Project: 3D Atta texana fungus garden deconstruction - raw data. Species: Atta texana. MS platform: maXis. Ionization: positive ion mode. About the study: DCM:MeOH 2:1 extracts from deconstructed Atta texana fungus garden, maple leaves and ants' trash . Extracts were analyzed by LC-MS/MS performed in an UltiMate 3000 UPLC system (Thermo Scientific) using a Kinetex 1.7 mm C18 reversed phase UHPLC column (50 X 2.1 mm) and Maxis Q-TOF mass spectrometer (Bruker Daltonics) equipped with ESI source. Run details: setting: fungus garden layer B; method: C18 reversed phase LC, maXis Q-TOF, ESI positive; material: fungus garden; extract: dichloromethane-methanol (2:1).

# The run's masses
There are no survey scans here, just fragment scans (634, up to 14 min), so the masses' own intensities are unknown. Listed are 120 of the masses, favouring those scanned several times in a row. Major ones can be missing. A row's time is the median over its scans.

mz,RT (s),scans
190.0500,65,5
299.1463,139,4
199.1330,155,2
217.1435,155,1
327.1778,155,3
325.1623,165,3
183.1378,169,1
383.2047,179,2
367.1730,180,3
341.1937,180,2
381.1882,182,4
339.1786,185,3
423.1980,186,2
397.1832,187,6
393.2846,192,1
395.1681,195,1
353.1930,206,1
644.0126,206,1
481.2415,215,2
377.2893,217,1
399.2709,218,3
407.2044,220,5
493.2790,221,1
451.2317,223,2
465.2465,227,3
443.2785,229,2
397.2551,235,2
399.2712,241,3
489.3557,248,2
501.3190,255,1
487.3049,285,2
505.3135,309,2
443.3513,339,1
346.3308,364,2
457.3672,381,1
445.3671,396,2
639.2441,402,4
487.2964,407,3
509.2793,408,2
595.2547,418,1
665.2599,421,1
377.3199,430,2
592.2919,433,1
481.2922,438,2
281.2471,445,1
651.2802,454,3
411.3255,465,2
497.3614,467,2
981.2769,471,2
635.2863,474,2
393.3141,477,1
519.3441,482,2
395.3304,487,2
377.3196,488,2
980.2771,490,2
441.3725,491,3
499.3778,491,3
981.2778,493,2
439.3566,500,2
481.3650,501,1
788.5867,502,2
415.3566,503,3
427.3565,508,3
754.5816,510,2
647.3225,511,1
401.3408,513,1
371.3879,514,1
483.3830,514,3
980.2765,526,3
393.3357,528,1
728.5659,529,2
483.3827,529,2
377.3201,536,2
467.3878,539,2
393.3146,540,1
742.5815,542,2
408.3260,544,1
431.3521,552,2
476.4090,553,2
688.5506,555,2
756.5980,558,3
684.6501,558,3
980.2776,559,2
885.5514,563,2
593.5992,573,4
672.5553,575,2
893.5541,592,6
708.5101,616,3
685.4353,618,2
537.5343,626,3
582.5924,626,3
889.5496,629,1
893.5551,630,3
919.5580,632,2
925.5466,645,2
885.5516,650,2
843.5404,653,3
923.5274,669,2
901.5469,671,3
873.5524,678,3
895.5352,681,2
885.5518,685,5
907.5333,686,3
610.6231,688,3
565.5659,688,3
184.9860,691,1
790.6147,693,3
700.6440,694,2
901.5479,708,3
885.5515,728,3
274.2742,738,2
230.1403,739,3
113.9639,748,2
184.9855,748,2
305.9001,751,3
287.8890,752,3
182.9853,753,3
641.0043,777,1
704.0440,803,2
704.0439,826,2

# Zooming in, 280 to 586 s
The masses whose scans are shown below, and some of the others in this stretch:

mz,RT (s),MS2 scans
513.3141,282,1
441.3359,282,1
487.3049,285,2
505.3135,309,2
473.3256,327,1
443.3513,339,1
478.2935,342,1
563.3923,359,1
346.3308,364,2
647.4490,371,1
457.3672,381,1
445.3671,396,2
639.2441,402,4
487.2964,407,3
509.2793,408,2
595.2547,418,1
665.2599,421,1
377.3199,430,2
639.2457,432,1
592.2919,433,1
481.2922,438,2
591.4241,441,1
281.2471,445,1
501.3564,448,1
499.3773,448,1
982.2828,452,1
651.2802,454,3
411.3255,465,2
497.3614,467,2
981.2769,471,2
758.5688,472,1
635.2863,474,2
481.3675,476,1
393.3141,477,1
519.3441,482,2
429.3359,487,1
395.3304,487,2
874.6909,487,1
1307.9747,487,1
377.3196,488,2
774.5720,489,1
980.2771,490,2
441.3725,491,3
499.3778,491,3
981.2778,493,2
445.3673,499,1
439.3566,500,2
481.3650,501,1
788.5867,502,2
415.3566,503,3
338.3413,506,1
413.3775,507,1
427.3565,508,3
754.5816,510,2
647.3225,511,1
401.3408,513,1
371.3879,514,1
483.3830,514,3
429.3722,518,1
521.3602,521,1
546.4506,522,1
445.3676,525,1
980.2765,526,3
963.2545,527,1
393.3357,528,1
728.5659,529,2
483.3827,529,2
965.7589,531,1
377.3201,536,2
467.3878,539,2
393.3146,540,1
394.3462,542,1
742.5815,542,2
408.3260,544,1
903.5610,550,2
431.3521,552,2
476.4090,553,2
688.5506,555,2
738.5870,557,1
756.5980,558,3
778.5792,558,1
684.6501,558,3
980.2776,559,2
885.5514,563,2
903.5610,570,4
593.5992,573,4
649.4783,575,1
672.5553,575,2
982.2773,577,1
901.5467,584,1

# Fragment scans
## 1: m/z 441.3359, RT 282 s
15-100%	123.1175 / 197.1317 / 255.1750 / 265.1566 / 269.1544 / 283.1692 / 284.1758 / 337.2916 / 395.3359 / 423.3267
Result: Ion formula C29H45O3+; adduct and structure open.
Peak formulas, by exact mass: m/z 123.1175 C9H15+; m/z 197.1317 C15H17+; m/z 255.1750 C18H23O+; m/z 269.1544 C18H21O2+; m/z 283.1692 C19H23O2+; m/z 284.1758 C19H24O2+•; m/z 423.3267 C29H43O2+ loss of H2O

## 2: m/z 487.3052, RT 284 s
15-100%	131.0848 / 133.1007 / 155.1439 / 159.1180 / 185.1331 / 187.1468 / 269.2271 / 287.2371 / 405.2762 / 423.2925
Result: Ion formula C29H43O6+; adduct and structure open.

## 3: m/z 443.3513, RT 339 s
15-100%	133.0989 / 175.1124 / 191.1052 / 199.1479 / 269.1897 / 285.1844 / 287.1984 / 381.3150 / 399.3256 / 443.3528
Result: Ion formula C29H47O3+; adduct and structure open. Class: Steroids and steroid derivatives.
Peak formulas, by exact mass: m/z 175.1124 C12H15O+; m/z 199.1479 C15H19+; m/z 269.1897 C19H25O+; m/z 285.1844 C19H25O2+; m/z 381.3150 C27H41O+ loss of C2H6O2; m/z 399.3256 C27H43O2+ loss of C2H4O; m/z 443.3528 C29H47O3+ precursor

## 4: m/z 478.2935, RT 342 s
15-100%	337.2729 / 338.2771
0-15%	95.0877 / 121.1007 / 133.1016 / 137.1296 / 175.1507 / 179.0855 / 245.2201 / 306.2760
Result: lysophosphatidylethanolamine; LPE 18:2; C23H44NO7P; [M+H]+. Double-bond position and branching are not determined.
Peak formulas, by exact mass: m/z 121.1007 C9H13+; m/z 133.1016 C10H13+; m/z 179.0855 C14H11+; m/z 337.2729 C21H37O3+

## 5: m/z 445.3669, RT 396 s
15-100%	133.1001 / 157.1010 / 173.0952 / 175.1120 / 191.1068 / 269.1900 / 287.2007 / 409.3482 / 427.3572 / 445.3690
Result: Ion formula C29H49O3+; adduct and structure open. Class: Steroids and steroid derivatives.
Peak formulas, by exact mass: m/z 133.1001 C10H13+; m/z 157.1010 C12H13+; m/z 173.0952 C12H13O+; m/z 175.1120 C12H15O+; m/z 191.1068 C12H15O2+; m/z 287.2007 C19H27O2+; m/z 409.3482 C29H45O+ loss of 2 H2O; m/z 427.3572 C29H47O2+ loss of H2O; m/z 445.3690 C29H49O3+ precursor

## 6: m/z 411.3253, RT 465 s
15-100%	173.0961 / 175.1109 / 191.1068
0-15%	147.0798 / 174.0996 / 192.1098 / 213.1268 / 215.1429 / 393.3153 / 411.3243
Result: Ion formula C28H43O2+; adduct and structure open. Class: Steroids and steroid derivatives.
Peak formulas, by exact mass: m/z 147.0798 C10H11O+; m/z 173.0961 C12H13O+; m/z 175.1109 C12H15O+; m/z 191.1068 C12H15O2+; m/z 213.1268 C15H17O+; m/z 215.1429 C15H19O+; m/z 393.3153 C28H41O+ loss of H2O; m/z 411.3243 C28H43O2+ precursor

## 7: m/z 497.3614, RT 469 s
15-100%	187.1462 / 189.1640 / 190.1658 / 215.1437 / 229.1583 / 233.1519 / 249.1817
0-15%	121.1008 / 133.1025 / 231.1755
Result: Ion formula C32H49O4+; adduct and structure open.
Peak formulas, by exact mass: m/z 121.1008 C9H13+; m/z 189.1640 C14H21+; m/z 215.1437 C15H19O+; m/z 229.1583 C16H21O+

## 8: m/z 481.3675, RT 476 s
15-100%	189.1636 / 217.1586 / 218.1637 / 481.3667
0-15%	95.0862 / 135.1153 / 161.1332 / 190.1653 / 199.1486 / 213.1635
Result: Ion formula C32H49O3+; adduct and structure open.
Peak formulas, by exact mass: m/z 95.0862 C7H11+; m/z 161.1332 C12H17+; m/z 189.1636 C14H21+; m/z 199.1486 C15H19+; m/z 213.1635 C16H21+; m/z 217.1586 C15H21O+; m/z 481.3667 C32H49O3+ precursor

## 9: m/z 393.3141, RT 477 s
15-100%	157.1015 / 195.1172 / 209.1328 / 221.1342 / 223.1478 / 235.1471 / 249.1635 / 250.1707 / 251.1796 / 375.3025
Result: Ion formula probably C28H41O+.
Peak formulas, by exact mass: m/z 157.1015 C12H13+; m/z 195.1172 C15H15+; m/z 209.1328 C16H17+; m/z 223.1478 C17H19+; m/z 235.1471 C18H19+; m/z 249.1635 C19H21+; m/z 250.1707 C19H22+•; m/z 251.1796 C19H23+; m/z 375.3025 C28H39+ loss of H2O

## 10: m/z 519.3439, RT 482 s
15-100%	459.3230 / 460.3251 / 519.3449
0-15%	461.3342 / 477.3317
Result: Ion formula C32H48NaO4+; adduct and structure open. Another ion of the same compound would help confirm this.
Peak formulas, by exact mass: m/z 459.3230 C30H44NaO2+ loss of C2H4O2; m/z 519.3449 C32H48NaO4+ precursor

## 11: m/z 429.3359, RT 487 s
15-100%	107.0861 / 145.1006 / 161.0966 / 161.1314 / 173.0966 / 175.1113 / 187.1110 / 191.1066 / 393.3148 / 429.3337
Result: Likely formula C28H44O3 ([M+H]+, ion C28H45O3+). Class: Steroids and steroid derivatives.
Peak formulas, by exact mass: m/z 107.0861 C8H11+; m/z 145.1006 C11H13+; m/z 161.0966 C11H13O+; m/z 161.1314 C12H17+; m/z 173.0966 C12H13O+; m/z 175.1113 C12H15O+; m/z 187.1110 C13H15O+; m/z 191.1066 C12H15O2+; m/z 393.3148 C28H41O+ loss of 2 H2O; m/z 429.3337 C28H45O3+ precursor
Structure candidates for C28H44O3 [M+H]+, most likely first: Ergosterol peroxide, CC(C)C(C)C=CC(C)C1CCC2C1(C)CCC1C23C=CC2(CC(O)CCC12C)OO3 31%; CC(C)CC=CC(C)C1CCC2C1(C)CCC1C23C=CC2(CC(C)(O)CCC12C)OO3 9%; CC(C)C(C)C=CC(C)C1CCC2(C)C1CCC1C3(C)CCC(O)CC34C=CC12OO4 4%; something else 56%

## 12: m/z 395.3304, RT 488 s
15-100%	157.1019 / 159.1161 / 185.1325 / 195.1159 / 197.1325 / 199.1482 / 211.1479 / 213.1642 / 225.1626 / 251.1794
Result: Ion formula C28H43O+; adduct and structure open. Class: Steroids and steroid derivatives.
Peak formulas, by exact mass: m/z 157.1019 C12H13+; m/z 159.1161 C12H15+; m/z 185.1325 C14H17+; m/z 195.1159 C15H15+; m/z 197.1325 C15H17+; m/z 199.1482 C15H19+; m/z 211.1479 C16H19+; m/z 213.1642 C16H21+; m/z 225.1626 C17H21+; m/z 251.1794 C19H23+
Structure candidates, most likely first: Cerevisterol, CC(C)C(C)C=CC(C)C1CCC2C3=CC(O)C4(O)CC(O)CCC4(C)C3CCC21C as [M+H-2H2O]+ 17%; ergosta-5,7,22,24(28)-tetraen-3beta-ol, C=C(C=CC(C)C1CCC2C3=CC=C4CC(O)CCC4(C)C3CCC21C)C(C)C as [M+H]+ 14%; 2beta,3beta,12alpha-trihydroxyergosta-7,22-diene, CC(C)C(C)C=CC(C)C1CCC2C3=CCC4CC(O)C(O)CC4(C)C3CC(O)C21C as [M+H-2H2O]+ 6%; something else 63%

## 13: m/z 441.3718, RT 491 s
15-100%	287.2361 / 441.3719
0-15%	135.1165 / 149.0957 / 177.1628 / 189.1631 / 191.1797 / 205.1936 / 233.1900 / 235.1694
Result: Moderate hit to 11-oxo-alpha-amyrin, CC1CCC2(C)CCC3(C)C(=CC(=O)C4C5(C)CCC(O)C(C)(C)C5CCC43C)C2C1C; C30H48O2 as [M+H]+. The formula is firmer than the structure. Belongs to Prenol lipids.
Peak formulas, by exact mass: m/z 135.1165 C10H15+; m/z 149.0957 C10H13O+; m/z 177.1628 C13H21+; m/z 189.1631 C14H21+; m/z 191.1797 C14H23+; m/z 233.1900 C16H25O+; m/z 235.1694 C15H23O2+; m/z 287.2361 C20H31O+; m/z 441.3719 C30H49O2+ precursor

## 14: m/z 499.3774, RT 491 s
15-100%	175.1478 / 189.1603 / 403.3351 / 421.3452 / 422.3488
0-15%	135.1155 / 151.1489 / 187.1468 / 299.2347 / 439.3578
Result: Ion formula C32H51O4+; adduct and structure open.
Peak formulas, by exact mass: m/z 151.1489 C11H19+; m/z 175.1478 C13H19+; m/z 403.3351 C30H43+; m/z 421.3452 C30H45O+ loss of C2H6O3; m/z 439.3578 C30H47O2+ loss of C2H4O2

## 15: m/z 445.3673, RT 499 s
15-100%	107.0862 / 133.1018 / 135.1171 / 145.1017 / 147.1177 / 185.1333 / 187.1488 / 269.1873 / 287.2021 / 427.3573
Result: Ion formula C29H49O3+; adduct and structure open.
Peak formulas, by exact mass: m/z 107.0862 C8H11+; m/z 133.1018 C10H13+; m/z 135.1171 C10H15+; m/z 145.1017 C11H13+; m/z 147.1177 C11H15+; m/z 185.1333 C14H17+; m/z 187.1488 C14H19+; m/z 427.3573 C29H47O2+ loss of H2O

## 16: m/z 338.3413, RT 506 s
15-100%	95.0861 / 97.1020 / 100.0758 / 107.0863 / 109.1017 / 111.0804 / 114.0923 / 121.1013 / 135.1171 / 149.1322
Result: C22H43NO, seen as [M+H]+: FA 22:1 amide. The chain is known only by its carbons and double bonds. Class: fatty acid amide.
Peak formulas, by exact mass: m/z 95.0861 C7H11+; m/z 97.1020 C7H13+; m/z 100.0758 C5H10NO+; m/z 107.0863 C8H11+; m/z 109.1017 C8H13+; m/z 121.1013 C9H13+; m/z 135.1171 C10H15+; m/z 149.1322 C11H17+

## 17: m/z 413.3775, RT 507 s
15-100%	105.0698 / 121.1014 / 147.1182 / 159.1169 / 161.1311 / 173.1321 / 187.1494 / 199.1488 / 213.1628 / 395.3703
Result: Ion formula C29H49O+; adduct and structure open. Class: Steroids and steroid derivatives.
Peak formulas, by exact mass: m/z 105.0698 C8H9+; m/z 121.1014 C9H13+; m/z 159.1169 C12H15+; m/z 173.1321 C13H17+; m/z 199.1488 C15H19+; m/z 213.1628 C16H21+

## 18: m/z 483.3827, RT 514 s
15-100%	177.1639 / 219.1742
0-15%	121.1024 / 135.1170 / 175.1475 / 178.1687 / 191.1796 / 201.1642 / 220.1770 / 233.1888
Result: Ion formula C32H51O3+; adduct and structure open.
Peak formulas, by exact mass: m/z 175.1475 C13H19+; m/z 177.1639 C13H21+; m/z 191.1796 C14H23+; m/z 219.1742 C15H23O+; m/z 233.1888 C16H25O+

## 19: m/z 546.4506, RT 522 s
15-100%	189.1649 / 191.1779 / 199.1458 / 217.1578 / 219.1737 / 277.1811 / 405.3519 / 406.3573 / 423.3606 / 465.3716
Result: Ion formula C34H60NO4+; adduct and structure open.

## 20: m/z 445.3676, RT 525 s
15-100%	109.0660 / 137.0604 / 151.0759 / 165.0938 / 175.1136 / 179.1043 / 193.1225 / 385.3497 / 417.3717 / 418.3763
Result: Ion formula probably C29H49O3+.
Peak formulas, by exact mass: m/z 137.0604 C8H9O2+; m/z 151.0759 C9H11O2+; m/z 193.1225 C12H17O2+; m/z 417.3717 C28H49O2+ loss of CO

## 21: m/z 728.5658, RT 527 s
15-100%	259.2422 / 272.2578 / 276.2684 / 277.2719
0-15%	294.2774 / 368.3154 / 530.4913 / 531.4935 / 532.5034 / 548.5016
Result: [M+H]+ of HexCer 35:2;O3, C41H77NO9.
Peak formulas, by exact mass: m/z 259.2422 C19H31+; m/z 272.2578 C16H34NO2+; m/z 276.2684 C19H34N+; m/z 294.2774 C19H36NO+; m/z 368.3154 C22H42NO3+; m/z 530.4913 C35H64NO2+; m/z 548.5016 C35H66NO3+

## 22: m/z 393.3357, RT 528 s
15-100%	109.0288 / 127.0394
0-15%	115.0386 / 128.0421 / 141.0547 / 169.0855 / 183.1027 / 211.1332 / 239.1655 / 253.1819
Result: Ion formula probably C25H45O3+. A better scan would help confirm this.
Peak formulas, by exact mass: m/z 109.0288 C6H5O2+; m/z 115.0386 C5H7O3+; m/z 127.0394 C6H7O3+; m/z 141.0547 C7H9O3+; m/z 169.0855 C9H13O3+; m/z 211.1332 C12H19O3+

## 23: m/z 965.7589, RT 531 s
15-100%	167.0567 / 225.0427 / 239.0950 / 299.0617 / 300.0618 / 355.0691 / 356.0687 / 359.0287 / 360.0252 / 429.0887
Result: Likely siloxane background ion.

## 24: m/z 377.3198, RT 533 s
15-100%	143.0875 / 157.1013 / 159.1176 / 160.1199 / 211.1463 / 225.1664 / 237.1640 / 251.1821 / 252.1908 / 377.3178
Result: Ion formula probably C28H41+. A better scan would help confirm this.
Peak formulas, by exact mass: m/z 157.1013 C12H13+; m/z 159.1176 C12H15+; m/z 237.1640 C18H21+; m/z 377.3178 C28H41+ precursor
Structure candidates, most likely first: 1alpha-hydroxyvitamin D2, C=C1C(=CC=C2CCCC3(C)C2CCC3C(C)C=CC(C)C(C)C)CC(O)CC1O as [M+H-2H2O]+ 25%; Cc1c2c(cc3c1CCC1(C)C3CCC1C(C)C=CC(C)C(C)C)CCC=C2 as [M+H]+ 14%; Cc1c2c(cc3c1CCC1(C)C3=CCC1C(C)C=CC(C)C(C)C)CCCC2 as [M+H]+ 5%; something else 56%

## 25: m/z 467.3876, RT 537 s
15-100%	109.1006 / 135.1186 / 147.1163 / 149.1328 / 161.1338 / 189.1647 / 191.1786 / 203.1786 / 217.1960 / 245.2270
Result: Likely formula C32H50O2 ([M+H]+, ion C32H51O2+). Class: Prenol lipids.
Peak formulas, by exact mass: m/z 109.1006 C8H13+; m/z 147.1163 C11H15+; m/z 149.1328 C11H17+; m/z 191.1786 C14H23+; m/z 203.1786 C15H23+; m/z 217.1960 C16H25+; m/z 245.2270 C18H29+

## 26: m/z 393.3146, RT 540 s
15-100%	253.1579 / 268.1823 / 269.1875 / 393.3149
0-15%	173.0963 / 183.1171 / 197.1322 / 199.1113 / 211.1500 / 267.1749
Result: Ion formula probably C28H41O+. A better scan would help confirm this.
Peak formulas, by exact mass: m/z 173.0963 C12H13O+; m/z 183.1171 C14H15+; m/z 197.1322 C15H17+; m/z 199.1113 C14H15O+; m/z 253.1579 C18H21O+; m/z 267.1749 C19H23O+; m/z 268.1823 C19H24O+•; m/z 393.3149 C28H41O+ precursor
Structure candidates for C28H40O [M+H]+, most likely first: Ergosta-4,6,8(14),22-tetraen-3-one, CC(C)C(C)C=CC(C)C1CCC2=C3C=CC4=CC(=O)CCC4(C)C3CCC21C 34%; C=C1C(=CC=C2CCCC3(C)C2CCC3C(C)C=CC=CC=O)CC(C)CC1C 5%; something else 61%

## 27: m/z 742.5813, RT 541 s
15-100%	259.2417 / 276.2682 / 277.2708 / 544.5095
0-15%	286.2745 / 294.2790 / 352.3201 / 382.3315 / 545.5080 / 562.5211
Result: [M+H]+ of HexCer 36:2;O3, C42H79NO9.
Peak formulas, by exact mass: m/z 259.2417 C19H31+; m/z 276.2682 C19H34N+; m/z 286.2745 C17H36NO2+; m/z 294.2790 C19H36NO+; m/z 352.3201 C22H42NO2+; m/z 382.3315 C23H44NO3+; m/z 544.5095 C36H66NO2+; m/z 545.5080 C40H65+; m/z 562.5211 C36H68NO3+

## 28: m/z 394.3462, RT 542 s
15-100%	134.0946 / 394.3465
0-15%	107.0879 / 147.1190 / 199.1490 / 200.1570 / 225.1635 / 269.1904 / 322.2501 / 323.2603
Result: Ion formula probably C28H44N+.

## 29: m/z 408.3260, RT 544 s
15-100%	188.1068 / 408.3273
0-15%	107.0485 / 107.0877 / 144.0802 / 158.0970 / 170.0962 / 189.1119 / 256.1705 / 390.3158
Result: Ion formula probably C28H42NO+.
Peak formulas, by exact mass: m/z 107.0485 C7H7O+; m/z 144.0802 C10H10N+; m/z 158.0970 C11H12N+; m/z 170.0962 C12H12N+; m/z 188.1068 C12H14NO+; m/z 256.1705 C17H22NO+; m/z 390.3158 C28H40N+ loss of H2O; m/z 408.3273 C28H42NO+ precursor

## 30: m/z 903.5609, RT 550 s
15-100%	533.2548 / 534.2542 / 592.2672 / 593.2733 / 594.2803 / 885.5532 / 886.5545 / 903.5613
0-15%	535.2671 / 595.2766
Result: Ion formula probably C55H75N4O7+.
Peak formulas, by exact mass: m/z 592.2672 C37H38NO6+; m/z 593.2733 C35H37N4O5+; m/z 594.2803 C35H38N4O5+•; m/z 885.5532 C55H73N4O6+ loss of H2O; m/z 903.5613 C55H75N4O7+ precursor

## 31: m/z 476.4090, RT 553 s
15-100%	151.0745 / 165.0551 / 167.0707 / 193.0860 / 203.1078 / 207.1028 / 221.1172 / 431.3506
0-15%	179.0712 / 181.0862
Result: Ion formula probably C30H54NO3+. A better scan would help confirm this.
Peak formulas, by exact mass: m/z 151.0745 C9H11O2+; m/z 165.0551 C9H9O3+; m/z 167.0707 C9H11O3+; m/z 181.0862 C10H13O3+; m/z 193.0860 C11H13O3+; m/z 221.1172 C13H17O3+; m/z 431.3506 C28H47O3+ loss of C2H7N

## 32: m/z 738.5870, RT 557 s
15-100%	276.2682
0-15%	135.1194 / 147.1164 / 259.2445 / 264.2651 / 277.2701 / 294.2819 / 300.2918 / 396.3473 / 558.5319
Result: Likely the lipid HexCer 37:3;O2 (C43H79NO8, [M+H]+). A better scan would help confirm this.
Peak formulas, by exact mass: m/z 147.1164 C11H15+; m/z 276.2682 C19H34N+; m/z 396.3473 C24H46NO3+

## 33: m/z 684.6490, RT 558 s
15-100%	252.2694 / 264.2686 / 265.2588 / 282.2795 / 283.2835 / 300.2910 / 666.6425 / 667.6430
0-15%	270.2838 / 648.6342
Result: A weak lead: Cer 42:0;O4, C42H85NO5, [M+H]+.
Peak formulas, by exact mass: m/z 252.2694 C17H34N+; m/z 264.2686 C18H34N+; m/z 282.2795 C18H36NO+; m/z 300.2910 C18H38NO2+

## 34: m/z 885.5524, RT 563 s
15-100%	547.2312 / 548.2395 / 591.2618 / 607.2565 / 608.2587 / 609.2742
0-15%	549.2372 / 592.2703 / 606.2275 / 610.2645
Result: Likely formula C55H72N4O6 ([M+H]+, ion C55H73N4O6+). Class: Tetrapyrroles and derivatives.
Peak formulas, by exact mass: m/z 547.2312 C33H31N4O4+; m/z 548.2395 C33H32N4O4+•; m/z 591.2618 C35H35N4O5+; m/z 592.2703 C37H38NO6+; m/z 607.2565 C35H35N4O6+

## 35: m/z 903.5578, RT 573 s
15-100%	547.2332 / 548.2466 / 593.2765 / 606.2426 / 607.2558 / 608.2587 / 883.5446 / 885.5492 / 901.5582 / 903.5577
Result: Likely formula C55H74N4O7 ([M+H]+, ion C55H75N4O7+). Class: Tetrapyrroles and derivatives.
Peak formulas, by exact mass: m/z 547.2332 C33H31N4O4+; m/z 593.2765 C35H37N4O5+; m/z 607.2558 C35H35N4O6+; m/z 885.5492 C55H73N4O6+ loss of H2O; m/z 903.5577 C55H75N4O7+ precursor

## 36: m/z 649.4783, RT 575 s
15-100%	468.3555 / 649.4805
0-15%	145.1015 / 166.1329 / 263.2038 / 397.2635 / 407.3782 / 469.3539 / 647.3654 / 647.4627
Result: Low-mass fragments fit 166.1329 C9H16N3+, 145.1015 C11H13+. No formula scored well. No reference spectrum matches.

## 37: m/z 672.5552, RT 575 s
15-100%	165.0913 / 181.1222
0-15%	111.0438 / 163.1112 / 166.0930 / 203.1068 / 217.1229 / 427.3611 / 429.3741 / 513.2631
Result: Ion formula probably C42H74NO5+. A better scan would help confirm this.
Peak formulas, by exact mass: m/z 111.0438 C6H7O2+; m/z 163.1112 C11H15O+; m/z 165.0913 C10H13O2+; m/z 181.1222 C11H17O2+; m/z 203.1068 C13H15O2+; m/z 217.1229 C14H17O2+; m/z 429.3741 C29H49O2+

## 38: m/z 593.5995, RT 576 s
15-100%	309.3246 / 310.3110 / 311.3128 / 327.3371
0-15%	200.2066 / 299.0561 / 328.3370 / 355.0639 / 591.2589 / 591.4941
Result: Ion formula probably C38H77N2O2+. A better scan would help confirm this.
Peak formulas, by exact mass: m/z 309.3246 C20H41N2+; m/z 310.3110 C20H40NO+; m/z 327.3371 C20H43N2O+
Structure candidates for C38H76N2O2 [M+H]+, most likely first: CCCCCCCCCCCCCCCCCC(=O)NCCNC(=O)CCCCCCCCCCCCCCCCC 30%; CC(C)CCCCCCCCCCCCCCC(=O)NCCNC(=O)CCCCCCCCCCCCCCC(C)C 6%; something else 64%

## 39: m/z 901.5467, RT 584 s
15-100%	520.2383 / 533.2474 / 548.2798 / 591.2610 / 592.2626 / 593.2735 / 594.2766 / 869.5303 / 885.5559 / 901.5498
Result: Ion formula probably C55H73N4O7+. A better scan would help confirm this.
Peak formulas, by exact mass: m/z 520.2383 C38H32O2+•; m/z 548.2798 C36H38NO4+; m/z 591.2610 C35H35N4O5+; m/z 593.2735 C35H37N4O5+; m/z 901.5498 C55H73N4O7+ precursor

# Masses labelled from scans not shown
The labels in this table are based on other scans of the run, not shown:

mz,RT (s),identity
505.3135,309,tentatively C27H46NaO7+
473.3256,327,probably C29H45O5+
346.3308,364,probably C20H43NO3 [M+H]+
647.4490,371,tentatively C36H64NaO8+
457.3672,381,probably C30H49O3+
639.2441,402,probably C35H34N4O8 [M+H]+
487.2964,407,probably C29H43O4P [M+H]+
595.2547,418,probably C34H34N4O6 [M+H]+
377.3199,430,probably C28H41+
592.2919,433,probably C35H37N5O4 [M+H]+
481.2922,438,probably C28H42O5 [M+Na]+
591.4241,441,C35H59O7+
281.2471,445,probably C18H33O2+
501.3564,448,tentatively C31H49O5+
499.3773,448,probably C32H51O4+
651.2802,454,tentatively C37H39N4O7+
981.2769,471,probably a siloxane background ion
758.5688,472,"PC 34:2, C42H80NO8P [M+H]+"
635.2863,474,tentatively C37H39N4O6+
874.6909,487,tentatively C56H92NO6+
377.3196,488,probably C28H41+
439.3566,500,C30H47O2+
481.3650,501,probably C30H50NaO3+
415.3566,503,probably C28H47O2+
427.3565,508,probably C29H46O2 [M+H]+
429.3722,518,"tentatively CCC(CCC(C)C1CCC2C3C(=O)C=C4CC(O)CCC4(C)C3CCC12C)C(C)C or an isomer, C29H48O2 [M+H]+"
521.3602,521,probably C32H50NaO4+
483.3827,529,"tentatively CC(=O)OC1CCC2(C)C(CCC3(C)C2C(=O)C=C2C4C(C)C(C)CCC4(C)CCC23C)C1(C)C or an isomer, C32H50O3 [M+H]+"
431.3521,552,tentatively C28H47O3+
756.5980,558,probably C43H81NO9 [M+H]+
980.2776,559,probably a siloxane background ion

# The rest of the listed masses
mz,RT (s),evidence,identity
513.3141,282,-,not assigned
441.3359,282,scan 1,C29H45O3+
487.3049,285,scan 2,probably C29H43O6+
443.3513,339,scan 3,C29H47O3+
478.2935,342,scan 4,"LPE 18:2, C23H44NO7P [M+H]+"
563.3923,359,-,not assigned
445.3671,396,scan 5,C29H49O3+
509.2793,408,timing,probably [M+Na]+ of the molecule that gives 487.2964 (C29H43O4P)
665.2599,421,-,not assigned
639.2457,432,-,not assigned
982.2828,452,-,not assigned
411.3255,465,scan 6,C28H43O2+
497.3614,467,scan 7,C32H49O4+
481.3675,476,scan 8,C32H49O3+
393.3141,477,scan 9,tentatively C28H41O+
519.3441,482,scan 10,probably C32H48NaO4+
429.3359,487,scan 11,probably C28H44O3 [M+H]+
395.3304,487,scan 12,C28H43O+
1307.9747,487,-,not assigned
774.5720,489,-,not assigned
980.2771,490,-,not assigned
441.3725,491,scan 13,"tentatively 11-oxo-alpha-amyrin or an isomer, C30H48O2 [M+H]+"
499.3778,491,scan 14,C32H51O4+
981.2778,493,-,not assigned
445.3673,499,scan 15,C29H49O3+
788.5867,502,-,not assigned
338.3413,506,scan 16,"putatively FA 22:1 amide, C22H43NO [M+H]+, usually a lab contaminant"
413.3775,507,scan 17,C29H49O+
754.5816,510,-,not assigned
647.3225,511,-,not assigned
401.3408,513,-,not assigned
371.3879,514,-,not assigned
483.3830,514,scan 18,C32H51O3+
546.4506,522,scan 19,probably C34H60NO4+
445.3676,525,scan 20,tentatively C29H49O3+
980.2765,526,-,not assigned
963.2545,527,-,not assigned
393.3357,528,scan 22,tentatively C25H45O3+
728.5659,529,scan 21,"HexCer 35:2;O3, C41H77NO9 [M+H]+"
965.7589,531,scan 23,probably a siloxane background ion
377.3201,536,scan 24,tentatively C28H41+
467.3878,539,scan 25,probably C32H50O2 [M+H]+
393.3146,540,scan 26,tentatively C28H41O+
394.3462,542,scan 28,tentatively C28H44N+
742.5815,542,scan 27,"HexCer 36:2;O3, C42H79NO9 [M+H]+"
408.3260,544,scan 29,tentatively C28H42NO+
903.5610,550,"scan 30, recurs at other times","tentatively C55H75N4O7+ (perhaps background, or a peak's tail)"
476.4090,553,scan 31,tentatively C30H54NO3+
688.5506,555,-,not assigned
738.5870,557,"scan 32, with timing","likely HexCer 37:3;O2, C43H79NO8 [M+H]+, though it may just be [M+H-H2O]+ of the molecule that gives 756.5980 (C43H81NO9)"
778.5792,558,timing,probably [M+Na]+ of the molecule that gives 756.5980 (C43H81NO9)
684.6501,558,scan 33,"tentatively Cer 42:0;O4, C42H85NO5 [M+H]+"
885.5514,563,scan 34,probably C55H72N4O6 [M+H]+
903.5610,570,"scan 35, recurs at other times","probably C55H74N4O7 [M+H]+ (perhaps background, or a peak's tail)"
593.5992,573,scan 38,tentatively C38H77N2O2+
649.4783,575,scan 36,not assigned
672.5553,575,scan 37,tentatively C42H74NO5+
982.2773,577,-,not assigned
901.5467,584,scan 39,tentatively C55H73N4O7+

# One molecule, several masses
- At 407 s, 2 masses probably come from one molecule, C29H43O4P: 487.2964 [M+H]+ and 509.2793 [M+Na]+.
- At 558 s, 2 masses probably come from one molecule, C43H81NO9: 756.5980 [M+H]+ and 778.5792 [M+Na]+.